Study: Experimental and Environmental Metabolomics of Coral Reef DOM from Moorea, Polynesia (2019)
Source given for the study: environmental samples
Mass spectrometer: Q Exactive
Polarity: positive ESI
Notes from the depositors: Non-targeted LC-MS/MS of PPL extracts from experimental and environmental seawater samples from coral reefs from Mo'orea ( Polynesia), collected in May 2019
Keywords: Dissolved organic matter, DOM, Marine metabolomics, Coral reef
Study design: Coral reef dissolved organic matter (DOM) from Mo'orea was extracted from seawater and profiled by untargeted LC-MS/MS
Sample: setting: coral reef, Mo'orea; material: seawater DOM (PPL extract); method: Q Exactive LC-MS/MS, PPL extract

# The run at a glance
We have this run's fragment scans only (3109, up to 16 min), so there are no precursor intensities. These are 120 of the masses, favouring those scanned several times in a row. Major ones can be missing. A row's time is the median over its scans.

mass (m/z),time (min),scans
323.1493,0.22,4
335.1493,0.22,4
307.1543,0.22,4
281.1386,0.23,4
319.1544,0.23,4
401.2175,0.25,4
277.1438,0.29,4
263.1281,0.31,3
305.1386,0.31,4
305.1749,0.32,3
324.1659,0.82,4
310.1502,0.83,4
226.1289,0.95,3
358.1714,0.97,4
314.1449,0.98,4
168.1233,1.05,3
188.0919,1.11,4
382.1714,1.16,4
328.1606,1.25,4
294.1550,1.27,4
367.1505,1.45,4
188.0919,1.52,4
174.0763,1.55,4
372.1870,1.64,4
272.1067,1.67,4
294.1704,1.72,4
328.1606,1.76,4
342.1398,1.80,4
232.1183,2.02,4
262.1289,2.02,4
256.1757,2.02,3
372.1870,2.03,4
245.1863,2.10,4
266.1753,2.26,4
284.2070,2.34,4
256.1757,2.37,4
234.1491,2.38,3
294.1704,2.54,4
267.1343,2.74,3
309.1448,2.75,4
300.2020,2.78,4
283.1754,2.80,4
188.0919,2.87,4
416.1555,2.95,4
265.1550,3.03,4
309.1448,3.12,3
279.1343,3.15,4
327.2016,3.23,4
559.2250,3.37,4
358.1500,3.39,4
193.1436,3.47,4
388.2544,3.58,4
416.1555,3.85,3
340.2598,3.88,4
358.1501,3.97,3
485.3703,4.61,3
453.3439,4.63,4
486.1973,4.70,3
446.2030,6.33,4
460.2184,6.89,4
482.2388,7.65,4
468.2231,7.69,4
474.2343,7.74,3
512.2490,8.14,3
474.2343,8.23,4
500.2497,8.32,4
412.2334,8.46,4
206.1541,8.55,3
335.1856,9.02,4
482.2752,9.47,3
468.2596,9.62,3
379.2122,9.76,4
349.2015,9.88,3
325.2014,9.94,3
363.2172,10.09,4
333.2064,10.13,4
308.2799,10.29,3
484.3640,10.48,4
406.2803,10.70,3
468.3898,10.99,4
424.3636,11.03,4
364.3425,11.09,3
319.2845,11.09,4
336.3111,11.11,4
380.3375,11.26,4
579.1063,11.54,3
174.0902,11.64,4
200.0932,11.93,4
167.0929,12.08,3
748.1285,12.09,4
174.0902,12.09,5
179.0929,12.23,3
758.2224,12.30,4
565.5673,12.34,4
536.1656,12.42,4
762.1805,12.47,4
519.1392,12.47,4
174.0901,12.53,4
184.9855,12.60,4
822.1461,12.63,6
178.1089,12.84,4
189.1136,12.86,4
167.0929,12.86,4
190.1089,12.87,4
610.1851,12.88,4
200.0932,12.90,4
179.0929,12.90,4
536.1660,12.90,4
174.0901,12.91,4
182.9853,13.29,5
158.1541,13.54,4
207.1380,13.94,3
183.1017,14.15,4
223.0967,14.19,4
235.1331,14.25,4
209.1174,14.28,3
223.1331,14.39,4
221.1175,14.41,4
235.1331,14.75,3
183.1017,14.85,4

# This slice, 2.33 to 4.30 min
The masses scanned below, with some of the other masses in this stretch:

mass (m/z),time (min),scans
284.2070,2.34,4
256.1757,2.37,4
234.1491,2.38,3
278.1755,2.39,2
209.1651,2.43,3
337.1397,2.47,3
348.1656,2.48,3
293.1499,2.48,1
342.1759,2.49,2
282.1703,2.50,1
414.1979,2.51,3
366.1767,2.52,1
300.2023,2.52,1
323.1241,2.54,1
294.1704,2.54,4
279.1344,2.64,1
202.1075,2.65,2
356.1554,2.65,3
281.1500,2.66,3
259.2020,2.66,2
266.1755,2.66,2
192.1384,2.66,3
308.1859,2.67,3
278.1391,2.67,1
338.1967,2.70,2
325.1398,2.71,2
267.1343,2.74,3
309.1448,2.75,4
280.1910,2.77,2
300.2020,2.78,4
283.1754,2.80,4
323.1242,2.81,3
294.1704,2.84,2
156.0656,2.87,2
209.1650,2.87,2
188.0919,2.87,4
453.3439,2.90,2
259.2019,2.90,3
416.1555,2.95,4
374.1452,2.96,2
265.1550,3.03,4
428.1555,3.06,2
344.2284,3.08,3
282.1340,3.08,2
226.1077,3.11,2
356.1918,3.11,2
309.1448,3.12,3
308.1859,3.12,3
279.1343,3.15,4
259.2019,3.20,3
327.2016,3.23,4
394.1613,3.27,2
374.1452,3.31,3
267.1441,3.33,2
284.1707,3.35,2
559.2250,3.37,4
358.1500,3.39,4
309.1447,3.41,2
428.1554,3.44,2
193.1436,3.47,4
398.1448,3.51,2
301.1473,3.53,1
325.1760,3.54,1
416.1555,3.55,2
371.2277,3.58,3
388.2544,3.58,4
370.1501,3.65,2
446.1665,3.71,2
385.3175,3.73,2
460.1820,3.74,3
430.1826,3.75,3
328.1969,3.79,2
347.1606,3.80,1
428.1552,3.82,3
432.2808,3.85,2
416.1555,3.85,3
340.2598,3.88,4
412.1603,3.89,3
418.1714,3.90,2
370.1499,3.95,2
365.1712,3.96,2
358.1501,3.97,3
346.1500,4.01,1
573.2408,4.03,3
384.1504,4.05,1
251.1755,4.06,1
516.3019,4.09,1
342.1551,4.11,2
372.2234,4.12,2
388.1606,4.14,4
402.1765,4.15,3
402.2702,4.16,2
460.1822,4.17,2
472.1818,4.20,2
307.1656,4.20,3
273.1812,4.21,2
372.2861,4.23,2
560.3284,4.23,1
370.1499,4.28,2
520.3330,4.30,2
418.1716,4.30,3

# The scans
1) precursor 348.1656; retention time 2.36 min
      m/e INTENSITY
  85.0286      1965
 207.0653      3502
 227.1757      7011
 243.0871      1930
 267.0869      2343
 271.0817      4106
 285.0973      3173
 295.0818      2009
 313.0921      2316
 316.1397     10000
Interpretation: Tentative composition C15H26NO8+. Estimated probability 0.89.
Peaks:
  85.0286 C4H5O2+
  243.0871 C11H15O6+ loss of C4H11NO2
  267.0869 C13H15O6+
  271.0817 C12H15O7+
  285.0973 C13H17O7+
  316.1397 C14H22NO7+ loss of CH4O

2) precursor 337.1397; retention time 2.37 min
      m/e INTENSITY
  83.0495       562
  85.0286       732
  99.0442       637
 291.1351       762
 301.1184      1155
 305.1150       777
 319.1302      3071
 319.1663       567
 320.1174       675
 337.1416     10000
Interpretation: Likely formula C16H20N2O6 ([M+H]+, ion C16H21N2O6+). Estimated probability 0.76.
Peaks:
  83.0495 C5H7O+
  85.0286 C4H5O2+
  99.0442 C5H7O2+
  291.1351 C15H19N2O4+ loss of CH2O2
  301.1184 C16H17N2O4+ loss of 2 H2O
  319.1302 C16H19N2O5+ loss of H2O
  337.1416 precursor

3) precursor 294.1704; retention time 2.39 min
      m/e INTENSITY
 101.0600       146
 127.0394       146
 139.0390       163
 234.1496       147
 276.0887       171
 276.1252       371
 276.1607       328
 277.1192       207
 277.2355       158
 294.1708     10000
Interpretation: Tentative composition C16H24NO4+. Estimated probability 0.82.
Peaks:
  101.0600 C5H9O2+ loss of C11H15NO2
  127.0394 C6H7O3+ loss of C10H17NO
  139.0390 C7H7O3+ loss of C9H17NO
  234.1496 C14H20NO2+ loss of C2H4O2
  276.1607 C16H22NO3+ loss of H2O
  294.1708 precursor

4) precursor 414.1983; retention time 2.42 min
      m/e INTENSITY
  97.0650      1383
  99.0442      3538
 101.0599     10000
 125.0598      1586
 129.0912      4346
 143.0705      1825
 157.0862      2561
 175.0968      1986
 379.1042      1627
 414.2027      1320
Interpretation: Tentative composition C16H32NO11+. Estimated probability 0.88.
Peaks:
  97.0650 C6H9O+
  99.0442 C5H7O2+
  101.0599 C5H9O2+
  125.0598 C7H9O2+
  129.0912 C7H13O2+
  143.0705 C7H11O3+
  157.0862 C8H13O3+
  175.0968 C8H15O4+

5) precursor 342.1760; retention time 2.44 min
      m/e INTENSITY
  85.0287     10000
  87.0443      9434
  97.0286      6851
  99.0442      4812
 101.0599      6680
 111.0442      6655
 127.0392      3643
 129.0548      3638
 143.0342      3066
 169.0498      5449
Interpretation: Likely formula C13H24O9 ([M+NH4]+, ion C13H28NO9+). Estimated probability 0.92. Likely class: Organooxygen compounds.
Peaks:
  85.0287 C4H5O2+
  87.0443 C4H7O2+
  97.0286 C5H5O2+
  99.0442 C5H7O2+
  101.0599 C5H9O2+
  111.0442 C6H7O2+
  127.0392 C6H7O3+
  129.0548 C6H9O3+
  143.0342 C6H7O4+
  169.0498 C8H9O4+

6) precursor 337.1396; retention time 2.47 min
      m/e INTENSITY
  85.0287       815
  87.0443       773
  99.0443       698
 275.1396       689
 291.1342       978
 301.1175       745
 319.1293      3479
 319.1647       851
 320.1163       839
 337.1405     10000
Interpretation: Likely formula C16H20N2O6 ([M+H]+, ion C16H21N2O6+). Estimated probability 0.75.
Peaks:
  85.0287 C4H5O2+
  87.0443 C4H7O2+
  99.0443 C5H7O2+
  275.1396 C15H19N2O3+ loss of CH2O3
  291.1342 C15H19N2O4+ loss of CH2O2
  319.1293 C16H19N2O5+ loss of H2O
  337.1405 precursor

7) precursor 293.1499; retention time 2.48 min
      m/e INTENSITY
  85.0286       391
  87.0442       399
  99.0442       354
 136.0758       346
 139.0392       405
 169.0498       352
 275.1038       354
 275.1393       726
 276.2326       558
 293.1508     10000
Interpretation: Tentative composition C15H21N2O4+. A better scan would help confirm this. Estimated probability 0.86.
Peaks:
  85.0286 C4H5O2+
  87.0442 C4H7O2+
  99.0442 C5H7O2+ loss of C10H14N2O2
  136.0758 C8H10NO+ loss of C7H11NO3
  139.0392 C7H7O3+ loss of C8H14N2O
  169.0498 C8H9O4+ loss of C7H12N2
  275.1393 C15H19N2O3+ loss of H2O
  293.1508 precursor

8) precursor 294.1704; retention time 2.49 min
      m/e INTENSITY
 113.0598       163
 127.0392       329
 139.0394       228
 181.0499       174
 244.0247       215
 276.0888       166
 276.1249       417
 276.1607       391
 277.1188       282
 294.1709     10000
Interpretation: Tentative composition C16H24NO4+. Estimated probability 0.81.
Peaks:
  113.0598 C6H9O2+ loss of C10H15NO2
  127.0392 C6H7O3+ loss of C10H17NO
  139.0394 C7H7O3+ loss of C9H17NO
  181.0499 C9H9O4+ loss of C7H15N
  276.1607 C16H22NO3+ loss of H2O
  294.1709 precursor

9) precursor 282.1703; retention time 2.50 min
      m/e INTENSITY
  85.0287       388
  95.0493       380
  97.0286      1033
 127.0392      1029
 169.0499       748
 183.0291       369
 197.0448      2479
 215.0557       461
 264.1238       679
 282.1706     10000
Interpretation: Tentative composition C15H24NO4+.

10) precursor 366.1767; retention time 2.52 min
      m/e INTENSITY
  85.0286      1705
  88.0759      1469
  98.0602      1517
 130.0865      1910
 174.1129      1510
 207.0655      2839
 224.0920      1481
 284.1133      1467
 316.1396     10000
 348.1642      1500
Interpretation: Likely formula C15H27NO9 ([M+H]+, ion C15H28NO9+). Estimated probability 0.90.
Peaks:
  85.0286 C4H5O2+
  88.0759 C4H10NO+
  98.0602 C5H8NO+
  130.0865 C6H12NO2+
  174.1129 C8H16NO3+ loss of C7H12O6
  284.1133 C13H18NO6+
  316.1396 C14H22NO7+

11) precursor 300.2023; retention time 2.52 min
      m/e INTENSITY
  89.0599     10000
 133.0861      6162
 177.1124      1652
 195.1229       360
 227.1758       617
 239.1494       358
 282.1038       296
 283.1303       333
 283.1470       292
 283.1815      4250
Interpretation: [M+NH4]+ of C12H26O7: Hexaethylene glycol, OCCOCCOCCOCCOCCOCCO. Estimated probability 0.94. Likely class: Organooxygen compounds.
Peaks:
  89.0599 C4H9O2+ (*CCOCCO)
  133.0861 C6H13O3+ (*CCOCCOCCO)
Possible structures for C12H26O7 [M+NH4]+ (probability):
  Hexaethylene glycol, OCCOCCOCCOCCOCCOCCO: 0.94
  not listed: 0.06

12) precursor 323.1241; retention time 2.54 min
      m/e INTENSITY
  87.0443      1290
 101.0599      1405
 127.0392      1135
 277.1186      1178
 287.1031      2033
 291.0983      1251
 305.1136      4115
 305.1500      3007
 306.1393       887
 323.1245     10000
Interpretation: Composition C15H19N2O6+; not identified further. Estimated probability 0.95.
Peaks:
  87.0443 C4H7O2+
  101.0599 C5H9O2+
  127.0392 C6H7O3+ loss of C9H12N2O3
  277.1186 C14H17N2O4+ loss of CH2O2
  287.1031 C15H15N2O4+ loss of 2 H2O
  291.0983 C14H15N2O5+ loss of CH4O
  305.1136 C15H17N2O5+ loss of H2O
  323.1245 precursor

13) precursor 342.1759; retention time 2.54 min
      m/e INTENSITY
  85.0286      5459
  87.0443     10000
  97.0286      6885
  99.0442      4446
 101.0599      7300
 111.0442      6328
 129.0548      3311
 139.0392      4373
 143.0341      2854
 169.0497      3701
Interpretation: Likely formula C13H24O9 ([M+NH4]+, ion C13H28NO9+). Estimated probability 0.91. Likely class: Organooxygen compounds.
Peaks:
  85.0286 C4H5O2+
  87.0443 C4H7O2+
  97.0286 C5H5O2+
  99.0442 C5H7O2+
  101.0599 C5H9O2+
  111.0442 C6H7O2+
  129.0548 C6H9O3+
  139.0392 C7H7O3+
  143.0341 C6H7O4+
  169.0497 C8H9O4+

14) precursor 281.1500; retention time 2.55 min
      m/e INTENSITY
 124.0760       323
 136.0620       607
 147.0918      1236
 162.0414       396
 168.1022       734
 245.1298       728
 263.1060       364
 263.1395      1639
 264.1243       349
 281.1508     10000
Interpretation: Composition C14H21N2O4+; not identified further. Estimated probability 0.94.
Peaks:
  124.0760 C7H10NO+ loss of C7H11NO3
  147.0918 C9H11N2+ loss of C5H10O4
  168.1022 C9H14NO2+ loss of C5H7NO2
  263.1395 C14H19N2O3+ loss of H2O
  264.1243 C14H18NO4+ loss of NH3
  281.1508 precursor

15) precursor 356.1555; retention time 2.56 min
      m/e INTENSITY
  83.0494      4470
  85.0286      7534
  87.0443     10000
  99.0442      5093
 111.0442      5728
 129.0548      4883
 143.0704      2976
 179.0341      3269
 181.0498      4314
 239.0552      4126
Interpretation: Likely formula C13H22O10 ([M+NH4]+, ion C13H26NO10+). Estimated probability 0.88.
Peaks:
  83.0494 C5H7O+
  85.0286 C4H5O2+
  87.0443 C4H7O2+
  99.0442 C5H7O2+
  111.0442 C6H7O2+
  129.0548 C6H9O3+
  143.0704 C7H11O3+
  179.0341 C9H7O4+
  181.0498 C9H9O4+
  239.0552 C11H11O6+

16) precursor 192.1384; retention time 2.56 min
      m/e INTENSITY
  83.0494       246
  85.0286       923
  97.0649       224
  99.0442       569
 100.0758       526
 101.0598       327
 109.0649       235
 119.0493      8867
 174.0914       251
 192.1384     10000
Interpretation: Composition C12H18NO+; not identified further. Estimated probability 1.00. Likely class: Benzene and substituted derivatives.
Peaks:
  100.0758 C5H10NO+ loss of C7H8
  119.0493 C8H7O+ loss of C4H11N
  192.1384 precursor

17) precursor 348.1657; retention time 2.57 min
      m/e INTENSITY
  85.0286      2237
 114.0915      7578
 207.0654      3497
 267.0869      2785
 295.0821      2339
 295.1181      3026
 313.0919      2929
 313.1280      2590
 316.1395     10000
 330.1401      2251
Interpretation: Elutes with scan 10, and together they fit one molecule, C15H27NO9, as [M+H]+ there and [M+H-H2O]+ here. The ion is then C15H26NO8+.
Peaks:
  85.0286 C4H5O2+
  267.0869 C13H15O6+
  295.1181 C15H19O6+ loss of 2 H2O + NH3
  313.1280 C15H21O7+ loss of H2O + NH3
  316.1395 C14H22NO7+ loss of CH4O

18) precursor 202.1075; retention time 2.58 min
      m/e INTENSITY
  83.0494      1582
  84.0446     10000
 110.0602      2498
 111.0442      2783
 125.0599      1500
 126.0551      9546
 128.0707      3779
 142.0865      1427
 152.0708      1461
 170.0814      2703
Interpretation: Composition C9H16NO4+; not identified further. Estimated probability 1.00.
Peaks:
  83.0494 C5H7O+ loss of C4H9NO3
  84.0446 C4H6NO+ loss of C5H10O3
  110.0602 C6H8NO+ loss of C3H8O3
  111.0442 C6H7O2+ loss of C3H9NO2
  125.0599 C7H9O2+ loss of C2H7NO2
  126.0551 C6H8NO2+ loss of C3H8O2
  128.0707 C6H10NO2+ loss of C3H6O2
  142.0865 C7H12NO2+ loss of C2H4O2
  152.0708 C8H10NO2+
  170.0814 C8H12NO3+ loss of CH4O

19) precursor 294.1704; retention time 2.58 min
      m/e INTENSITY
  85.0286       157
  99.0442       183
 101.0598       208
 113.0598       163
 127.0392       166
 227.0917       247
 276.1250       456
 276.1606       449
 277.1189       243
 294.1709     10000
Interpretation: Tentative composition C16H24NO4+. Estimated probability 0.78.
Peaks:
  85.0286 C4H5O2+
  99.0442 C5H7O2+ loss of C11H17NO2
  101.0598 C5H9O2+ loss of C11H15NO2
  113.0598 C6H9O2+ loss of C10H15NO2
  127.0392 C6H7O3+ loss of C10H17NO
  276.1606 C16H22NO3+ loss of H2O
  294.1709 precursor

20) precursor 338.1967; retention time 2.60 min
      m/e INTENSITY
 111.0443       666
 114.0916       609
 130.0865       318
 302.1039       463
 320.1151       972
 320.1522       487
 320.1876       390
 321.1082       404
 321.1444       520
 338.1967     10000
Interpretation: Tentative composition C18H28NO5+. Another ion of the same compound would help confirm this. Estimated probability 0.74.
Peaks:
  111.0443 C6H7O2+
  114.0916 C6H12NO+
  130.0865 C6H12NO2+
  338.1967 precursor

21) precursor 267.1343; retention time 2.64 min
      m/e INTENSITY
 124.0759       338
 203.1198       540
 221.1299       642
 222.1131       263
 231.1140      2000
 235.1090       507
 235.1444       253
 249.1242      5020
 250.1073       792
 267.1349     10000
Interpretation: Likely formula C13H18N2O4 ([M+H]+, ion C13H19N2O4+). Estimated probability 0.77.
Peaks:
  124.0759 C7H10NO+ loss of C6H9NO3
  222.1131 C12H16NO3+ loss of CH3NO
  231.1140 C13H15N2O2+ loss of 2 H2O
  235.1090 C12H15N2O3+ loss of CH4O
  249.1242 C13H17N2O3+ loss of H2O
  250.1073 C13H16NO4+ loss of NH3
  267.1349 precursor

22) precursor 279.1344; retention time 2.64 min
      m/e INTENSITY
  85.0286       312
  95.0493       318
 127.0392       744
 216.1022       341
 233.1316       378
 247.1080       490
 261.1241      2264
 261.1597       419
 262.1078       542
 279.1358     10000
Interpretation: Tentative composition C14H19N2O4+. Estimated probability 0.79.
Peaks:
  85.0286 C4H5O2+ loss of C10H14N2O2
  95.0493 C6H7O+ loss of C8H12N2O3
  127.0392 C6H7O3+ loss of C8H12N2O
  216.1022 C13H14NO2+ loss of CH5NO2
  247.1080 C13H15N2O3+ loss of CH4O
  261.1241 C14H17N2O3+ loss of H2O
  262.1078 C14H16NO4+ loss of NH3
  279.1358 precursor

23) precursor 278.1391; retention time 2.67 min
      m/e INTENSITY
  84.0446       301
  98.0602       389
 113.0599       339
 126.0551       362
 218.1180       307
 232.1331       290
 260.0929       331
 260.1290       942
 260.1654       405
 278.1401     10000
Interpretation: Composition C15H20NO4+; not identified further. Estimated probability 0.99.
Peaks:
  84.0446 C4H6NO+ loss of C11H14O3
  98.0602 C5H8NO+ loss of C10H12O3
  113.0599 C6H9O2+ loss of C9H11NO2
  126.0551 C6H8NO2+ loss of C9H12O2
  218.1180 C13H16NO2+ loss of C2H4O2
  232.1331 C14H18NO2+ loss of CH2O2
  260.1290 C15H18NO3+ loss of H2O
  278.1401 precursor

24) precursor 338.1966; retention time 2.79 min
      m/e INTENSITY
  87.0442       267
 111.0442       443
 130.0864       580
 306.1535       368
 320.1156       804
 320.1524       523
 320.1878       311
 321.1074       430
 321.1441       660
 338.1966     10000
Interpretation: Tentative composition C18H28NO5+. Another ion of the same compound would help confirm this. Estimated probability 0.88.
Peaks:
  87.0442 C4H7O2+
  111.0442 C6H7O2+
  130.0864 C6H12NO2+
  338.1966 precursor

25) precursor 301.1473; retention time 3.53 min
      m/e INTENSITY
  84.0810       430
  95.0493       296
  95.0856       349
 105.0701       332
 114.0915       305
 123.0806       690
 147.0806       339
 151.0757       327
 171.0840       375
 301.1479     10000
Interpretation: Fragments with one fitting formula: 151.0757 C9H11O2+, 123.0806 C8H11O+, 114.0915 C6H12NO+, 105.0701 C8H9+, 95.0856 C7H11+, 95.0493 C6H7O+, 84.0810 C5H10N+.

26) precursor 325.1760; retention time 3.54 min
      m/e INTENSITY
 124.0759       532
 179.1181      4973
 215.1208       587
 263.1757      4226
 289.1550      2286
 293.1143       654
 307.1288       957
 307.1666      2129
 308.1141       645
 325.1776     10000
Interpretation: Composition C16H25N2O5+; not identified further. Estimated probability 0.91.
Peaks:
  124.0759 C7H10NO+
  179.1181 C10H15N2O+ loss of C6H10O4
  263.1757 C15H23N2O2+ loss of CH2O3
  289.1550 C16H21N2O3+ loss of 2 H2O
  307.1666 C16H23N2O4+ loss of H2O
  325.1776 precursor

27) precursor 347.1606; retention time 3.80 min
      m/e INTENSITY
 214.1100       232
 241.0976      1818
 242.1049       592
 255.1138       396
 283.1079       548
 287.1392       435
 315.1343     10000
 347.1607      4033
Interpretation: Composition C18H23N2O5+; not identified further. Estimated probability 1.00.
Peaks:
  241.0976 C14H13N2O2+ loss of C4H10O3
  283.1079 C16H15N2O3+
  287.1392 C16H19N2O3+ loss of C2H4O2
  315.1343 C17H19N2O4+ loss of CH4O
  347.1607 precursor

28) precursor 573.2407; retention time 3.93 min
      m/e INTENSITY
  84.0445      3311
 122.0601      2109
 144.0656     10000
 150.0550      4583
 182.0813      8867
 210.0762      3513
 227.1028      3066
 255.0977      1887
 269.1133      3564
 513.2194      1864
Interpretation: Composition C24H37N4O12+; not identified further. Estimated probability 0.91. Likely class: Carboxylic acids and derivatives.
Peaks:
  84.0445 C4H6NO+
  122.0601 C7H8NO+
  144.0656 C6H10NO3+
  150.0550 C8H8NO2+
  182.0813 C9H12NO3+
  210.0762 C10H12NO4+
  227.1028 C10H15N2O4+
  255.0977 C11H15N2O5+
  269.1133 C12H17N2O5+
  513.2194 C22H33N4O10+ loss of C2H4O2

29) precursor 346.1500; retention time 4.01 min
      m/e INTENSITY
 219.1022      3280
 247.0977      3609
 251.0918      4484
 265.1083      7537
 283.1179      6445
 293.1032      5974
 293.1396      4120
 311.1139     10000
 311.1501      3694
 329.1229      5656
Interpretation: Likely formula C15H20O8 ([M+NH4]+, ion C15H24NO8+). Estimated probability 0.99.
Peaks:
  219.1022 C13H15O3+
  247.0977 C14H15O4+
  251.0918 C13H15O5+
  265.1083 C14H17O5+
  283.1179 C14H19O6+ loss of CH5NO2
  293.1032 C15H17O6+ loss of 2 H2O + NH3
  311.1139 C15H19O7+ loss of H2O + NH3
  329.1229 C15H21O8+ loss of NH3

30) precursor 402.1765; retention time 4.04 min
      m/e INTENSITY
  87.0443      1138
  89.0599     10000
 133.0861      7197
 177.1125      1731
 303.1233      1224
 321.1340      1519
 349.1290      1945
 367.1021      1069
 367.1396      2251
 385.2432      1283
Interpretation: Likely formula C18H24O9 ([M+NH4]+, ion C18H28NO9+). Estimated probability 0.99.
Peaks:
  87.0443 C4H7O2+
  89.0599 C4H9O2+
  133.0861 C6H13O3+
  177.1125 C8H17O4+
  303.1233 C17H19O5+
  321.1340 C17H21O6+
  349.1290 C18H21O7+ loss of 2 H2O + NH3
  367.1396 C18H23O8+ loss of H2O + NH3

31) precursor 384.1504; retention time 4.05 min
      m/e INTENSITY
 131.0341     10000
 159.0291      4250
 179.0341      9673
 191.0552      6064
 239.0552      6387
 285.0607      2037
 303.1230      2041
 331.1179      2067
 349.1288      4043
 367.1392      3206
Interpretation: Likely formula C14H22O11 ([M+NH4]+, ion C14H26NO11+). Estimated probability 0.90.
Peaks:
  131.0341 C5H7O4+
  159.0291 C6H7O5+
  179.0341 C9H7O4+
  191.0552 C7H11O6+ loss of C7H15NO5
  239.0552 C11H11O6+
  285.0607 C12H13O8+

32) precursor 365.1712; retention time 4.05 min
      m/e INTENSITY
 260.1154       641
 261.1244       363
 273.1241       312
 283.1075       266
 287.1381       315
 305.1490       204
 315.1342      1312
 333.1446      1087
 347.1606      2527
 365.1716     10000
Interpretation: Likely formula C18H24N2O6 ([M+H]+, ion C18H25N2O6+). Estimated probability 0.84.
Peaks:
  260.1154 C14H16N2O3+•
  261.1244 C14H17N2O3+ loss of C4H8O3
  273.1241 C15H17N2O3+ loss of C3H8O3
  283.1075 C16H15N2O3+
  305.1490 C16H21N2O4+ loss of C2H4O2
  315.1342 C17H19N2O4+
  333.1446 C17H21N2O5+ loss of CH4O
  347.1606 C18H23N2O5+ loss of H2O
  365.1716 precursor

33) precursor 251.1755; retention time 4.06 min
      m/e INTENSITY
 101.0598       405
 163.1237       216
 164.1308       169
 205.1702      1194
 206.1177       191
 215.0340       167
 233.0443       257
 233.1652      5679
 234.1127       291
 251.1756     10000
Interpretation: Likely formula C14H22N2O2 ([M+H]+, ion C14H23N2O2+). Estimated probability 0.94.
Peaks:
  101.0598 C5H9O2+ loss of C9H14N2
  205.1702 C13H21N2+ loss of CH2O2
  233.1652 C14H21N2O+ loss of H2O
  251.1756 precursor

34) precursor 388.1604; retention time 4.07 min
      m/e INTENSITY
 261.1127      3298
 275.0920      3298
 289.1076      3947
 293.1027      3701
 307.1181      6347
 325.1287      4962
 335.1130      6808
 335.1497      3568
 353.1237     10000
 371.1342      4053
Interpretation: Likely formula C17H22O9 ([M+NH4]+, ion C17H26NO9+). Estimated probability 0.97. Likely class: Prenol lipids.
Peaks:
  261.1127 C15H17O4+
  275.0920 C15H15O5+
  289.1076 C16H17O5+
  293.1027 C15H17O6+
  307.1181 C16H19O6+
  325.1287 C16H21O7+ loss of CH5NO2
  335.1130 C17H19O7+ loss of 2 H2O + NH3
  353.1237 C17H21O8+ loss of H2O + NH3
  371.1342 C17H23O9+ loss of NH3

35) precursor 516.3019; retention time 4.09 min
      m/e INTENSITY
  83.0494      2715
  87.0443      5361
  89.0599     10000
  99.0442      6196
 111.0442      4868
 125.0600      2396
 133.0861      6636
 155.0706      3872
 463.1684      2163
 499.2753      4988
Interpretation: Likely formula C22H42O12 ([M+NH4]+, ion C22H46NO12+). Estimated probability 0.95.
Peaks:
  83.0494 C5H7O+
  87.0443 C4H7O2+
  89.0599 C4H9O2+
  99.0442 C5H7O2+
  111.0442 C6H7O2+
  125.0600 C7H9O2+
  133.0861 C6H13O3+
  155.0706 C8H11O3+
  499.2753 C22H43O12+ loss of NH3
Possible structures for C22H42O12 [M+NH4]+ (probability):
  OCCOCCOCCOCCOC1COC2C(OCCOCCOCCOCCO)COC12: 0.27
  not listed: 0.73

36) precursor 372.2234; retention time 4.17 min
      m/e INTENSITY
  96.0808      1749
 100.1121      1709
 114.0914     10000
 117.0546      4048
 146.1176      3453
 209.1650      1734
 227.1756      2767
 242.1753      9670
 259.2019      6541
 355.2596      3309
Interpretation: Composition C15H34NO9+; not identified further. Estimated probability 0.99. Likely class: Carboxylic acids and derivatives.
Peaks:
  117.0546 C5H9O3+
  242.1753 C13H24NO3+

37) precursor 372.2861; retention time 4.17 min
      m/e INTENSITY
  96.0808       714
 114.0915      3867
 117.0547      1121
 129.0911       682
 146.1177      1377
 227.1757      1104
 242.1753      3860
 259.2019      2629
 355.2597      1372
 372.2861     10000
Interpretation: Likely formula C19H37N3O4 ([M+H]+, ion C19H38N3O4+). Estimated probability 0.98.
Peaks:
  96.0808 C6H10N+
  114.0915 C6H12NO+
  117.0547 C5H9O3+
  129.0911 C7H13O2+
  146.1177 C7H16NO2+
  227.1757 C12H23N2O2+ loss of C7H15NO2
  242.1753 C13H24NO3+ loss of C6H14N2O
  259.2019 C13H27N2O3+ loss of C6H11NO
  355.2597 C19H35N2O4+ loss of NH3
  372.2861 precursor
Possible structures for C19H37N3O4 [M+H]+ (probability):
  COC(=O)CCCCCNC(=O)CCCCCNC(=O)CCCCCN (in silico): 0.16
  not listed: 0.84

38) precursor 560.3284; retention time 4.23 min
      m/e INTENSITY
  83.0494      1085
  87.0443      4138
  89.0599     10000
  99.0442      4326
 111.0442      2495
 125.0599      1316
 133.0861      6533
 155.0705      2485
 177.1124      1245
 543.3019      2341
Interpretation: Likely formula C24H46O13 ([M+NH4]+, ion C24H50NO13+). Estimated probability 0.97.
Peaks:
  83.0494 C5H7O+
  87.0443 C4H7O2+
  89.0599 C4H9O2+
  99.0442 C5H7O2+
  111.0442 C6H7O2+
  125.0599 C7H9O2+
  133.0861 C6H13O3+
  155.0705 C8H11O3+
  177.1124 C8H17O4+
  543.3019 C24H47O13+ loss of NH3

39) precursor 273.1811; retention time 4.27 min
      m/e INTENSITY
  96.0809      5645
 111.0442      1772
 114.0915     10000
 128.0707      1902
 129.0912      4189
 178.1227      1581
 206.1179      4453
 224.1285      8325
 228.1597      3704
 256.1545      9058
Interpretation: Likely formula C13H24N2O4 ([M+H]+, ion C13H25N2O4+). Estimated probability 0.93. Likely class: Fatty Acyls.
Peaks:
  96.0809 C6H10N+ loss of C7H15NO4
  111.0442 C6H7O2+ loss of C7H18N2O2
  114.0915 C6H12NO+ loss of C7H13NO3
  128.0707 C6H10NO2+ loss of C7H15NO2
  129.0912 C7H13O2+ loss of C6H12N2O2
  178.1227 C11H16NO+
  206.1179 C12H16NO2+
  224.1285 C12H18NO3+
  228.1597 C12H22NO3+ loss of CH3NO
  256.1545 C13H22NO4+ loss of NH3
Possible structures for C13H24N2O4 [M+H]+ (probability):
  COC(=O)CCCCCNC(=O)CCCCC(N)=O (in silico): 0.19
  not listed: 0.81

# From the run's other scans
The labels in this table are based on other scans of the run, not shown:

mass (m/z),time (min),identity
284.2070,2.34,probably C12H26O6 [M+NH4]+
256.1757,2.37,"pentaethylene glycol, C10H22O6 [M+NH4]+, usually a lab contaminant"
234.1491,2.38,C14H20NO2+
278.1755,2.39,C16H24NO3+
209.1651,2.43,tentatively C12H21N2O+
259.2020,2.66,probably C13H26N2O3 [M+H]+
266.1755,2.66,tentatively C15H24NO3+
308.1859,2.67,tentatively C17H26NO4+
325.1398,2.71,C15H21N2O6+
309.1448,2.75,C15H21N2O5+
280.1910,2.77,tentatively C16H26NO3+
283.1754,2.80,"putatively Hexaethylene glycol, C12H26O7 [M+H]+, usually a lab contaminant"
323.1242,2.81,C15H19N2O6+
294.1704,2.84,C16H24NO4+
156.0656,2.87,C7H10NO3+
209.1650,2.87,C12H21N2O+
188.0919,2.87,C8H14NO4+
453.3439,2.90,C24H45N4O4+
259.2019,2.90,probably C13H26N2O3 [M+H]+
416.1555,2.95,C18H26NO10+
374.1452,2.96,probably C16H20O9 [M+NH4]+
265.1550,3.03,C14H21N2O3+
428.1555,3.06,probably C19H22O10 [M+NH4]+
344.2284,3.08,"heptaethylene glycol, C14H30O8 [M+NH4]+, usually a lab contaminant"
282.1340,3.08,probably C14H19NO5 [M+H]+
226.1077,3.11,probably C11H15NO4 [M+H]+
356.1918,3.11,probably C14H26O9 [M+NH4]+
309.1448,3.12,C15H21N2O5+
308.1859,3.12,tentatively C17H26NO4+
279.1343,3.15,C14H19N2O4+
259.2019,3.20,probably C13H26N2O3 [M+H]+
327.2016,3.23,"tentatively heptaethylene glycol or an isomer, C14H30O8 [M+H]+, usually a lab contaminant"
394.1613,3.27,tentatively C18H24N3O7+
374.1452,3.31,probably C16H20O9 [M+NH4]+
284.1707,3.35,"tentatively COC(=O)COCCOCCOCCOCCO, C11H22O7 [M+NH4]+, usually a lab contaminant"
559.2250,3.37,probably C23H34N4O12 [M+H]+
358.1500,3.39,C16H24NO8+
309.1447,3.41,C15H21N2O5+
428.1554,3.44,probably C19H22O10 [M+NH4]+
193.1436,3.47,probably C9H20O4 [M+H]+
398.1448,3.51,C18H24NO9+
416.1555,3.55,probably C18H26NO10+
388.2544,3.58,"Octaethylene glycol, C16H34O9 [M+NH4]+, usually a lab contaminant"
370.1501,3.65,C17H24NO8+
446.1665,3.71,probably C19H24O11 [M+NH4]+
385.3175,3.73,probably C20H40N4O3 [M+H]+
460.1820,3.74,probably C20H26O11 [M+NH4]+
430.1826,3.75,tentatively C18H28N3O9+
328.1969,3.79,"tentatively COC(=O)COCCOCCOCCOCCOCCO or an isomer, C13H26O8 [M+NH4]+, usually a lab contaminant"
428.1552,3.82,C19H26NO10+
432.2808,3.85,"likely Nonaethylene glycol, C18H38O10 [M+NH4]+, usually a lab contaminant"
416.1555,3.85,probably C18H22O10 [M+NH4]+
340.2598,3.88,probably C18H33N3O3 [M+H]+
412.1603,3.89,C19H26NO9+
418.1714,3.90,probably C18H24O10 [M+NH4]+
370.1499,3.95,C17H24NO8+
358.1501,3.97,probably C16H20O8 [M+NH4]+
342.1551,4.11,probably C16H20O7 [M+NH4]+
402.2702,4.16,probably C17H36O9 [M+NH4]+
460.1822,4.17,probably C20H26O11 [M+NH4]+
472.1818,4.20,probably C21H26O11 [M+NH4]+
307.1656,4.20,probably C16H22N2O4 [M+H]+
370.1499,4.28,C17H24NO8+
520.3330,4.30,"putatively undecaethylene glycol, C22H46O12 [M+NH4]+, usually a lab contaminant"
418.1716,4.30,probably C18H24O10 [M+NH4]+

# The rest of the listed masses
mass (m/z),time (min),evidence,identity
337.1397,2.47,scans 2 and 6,probably C16H20N2O6 [M+H]+
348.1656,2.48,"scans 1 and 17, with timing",probably [M+H-H2O]+ of the molecule that gives 366.1767 (C15H27NO9)
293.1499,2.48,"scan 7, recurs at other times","tentatively C15H21N2O4+ (perhaps background, or a peak's tail)"
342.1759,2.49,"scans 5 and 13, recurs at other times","probably C13H24O9 [M+NH4]+ (perhaps background, or a peak's tail)"
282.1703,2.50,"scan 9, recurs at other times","tentatively C15H24NO4+ (perhaps background, or a peak's tail)"
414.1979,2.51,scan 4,tentatively C16H32NO11+
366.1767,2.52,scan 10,probably C15H27NO9 [M+H]+
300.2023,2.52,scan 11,"Hexaethylene glycol, C12H26O7 [M+NH4]+, usually a lab contaminant"
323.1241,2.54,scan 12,C15H19N2O6+
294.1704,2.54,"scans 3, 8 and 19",tentatively C16H24NO4+
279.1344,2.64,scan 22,tentatively C14H19N2O4+
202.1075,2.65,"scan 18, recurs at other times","C9H16NO4+ (perhaps background, or a peak's tail)"
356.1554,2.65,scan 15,probably C13H22O10 [M+NH4]+
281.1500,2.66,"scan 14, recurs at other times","C14H21N2O4+ (perhaps background, or a peak's tail)"
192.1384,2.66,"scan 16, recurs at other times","C12H18NO+ (perhaps background, or a peak's tail)"
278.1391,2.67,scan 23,C15H20NO4+
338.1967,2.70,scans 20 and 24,tentatively C18H28NO5+
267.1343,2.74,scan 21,probably C13H18N2O4 [M+H]+
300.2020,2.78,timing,"probably [M+NH4]+ of the molecule that gives 283.1754 (putatively Hexaethylene glycol), usually a lab contaminant"
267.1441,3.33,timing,"probably [M+H]+ of the molecule that gives 284.1707 (tentatively COC(=O)COCCOCCOCCOCCO), usually a lab contaminant"
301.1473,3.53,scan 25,unlabelled
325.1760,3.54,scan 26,C16H25N2O5+
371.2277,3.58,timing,"probably [M+H]+ of the molecule that gives 388.2544 (Octaethylene glycol), usually a lab contaminant"
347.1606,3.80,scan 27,C18H23N2O5+
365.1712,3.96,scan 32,probably C18H24N2O6 [M+H]+
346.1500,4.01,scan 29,probably C15H20O8 [M+NH4]+
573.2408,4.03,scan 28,C24H37N4O12+
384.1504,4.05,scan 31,probably C14H22O11 [M+NH4]+
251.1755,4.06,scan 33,probably C14H22N2O2 [M+H]+
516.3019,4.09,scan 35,"probably C22H42O12 [M+NH4]+, in a PEG-type series, so probably a contaminant"
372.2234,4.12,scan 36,"C15H34NO9+, in a PEG-type series, so probably a contaminant"
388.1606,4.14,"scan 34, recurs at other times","probably C17H22O9 [M+NH4]+ (perhaps background, or a peak's tail)"
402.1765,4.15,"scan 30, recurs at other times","probably C18H24O9 [M+NH4]+ (perhaps background, or a peak's tail)"
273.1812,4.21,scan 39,probably C13H24N2O4 [M+H]+
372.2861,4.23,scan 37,probably C19H37N3O4 [M+H]+
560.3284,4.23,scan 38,"probably C24H46O13 [M+NH4]+, in a PEG-type series, so probably a contaminant"

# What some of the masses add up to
- At 2.52 min, 2 masses probably come from one molecule, C15H27NO9: 366.1767 [M+H]+ and 348.1656 [M+H-H2O]+.
- At 2.80 min, 2 masses probably come from one molecule, putatively Hexaethylene glycol (C12H26O7), usually a lab contaminant: 283.1754 [M+H]+ and 300.2020 [M+NH4]+.
- At 3.35 min, 2 masses probably come from one molecule, tentatively COC(=O)COCCOCCOCCOCCO (C11H22O7), usually a lab contaminant: 284.1707 [M+NH4]+ and 267.1441 [M+H]+.
- At 3.58 min, 2 masses probably come from one molecule, Octaethylene glycol (C16H34O9), usually a lab contaminant: 388.2544 [M+NH4]+ and 371.2277 [M+H]+.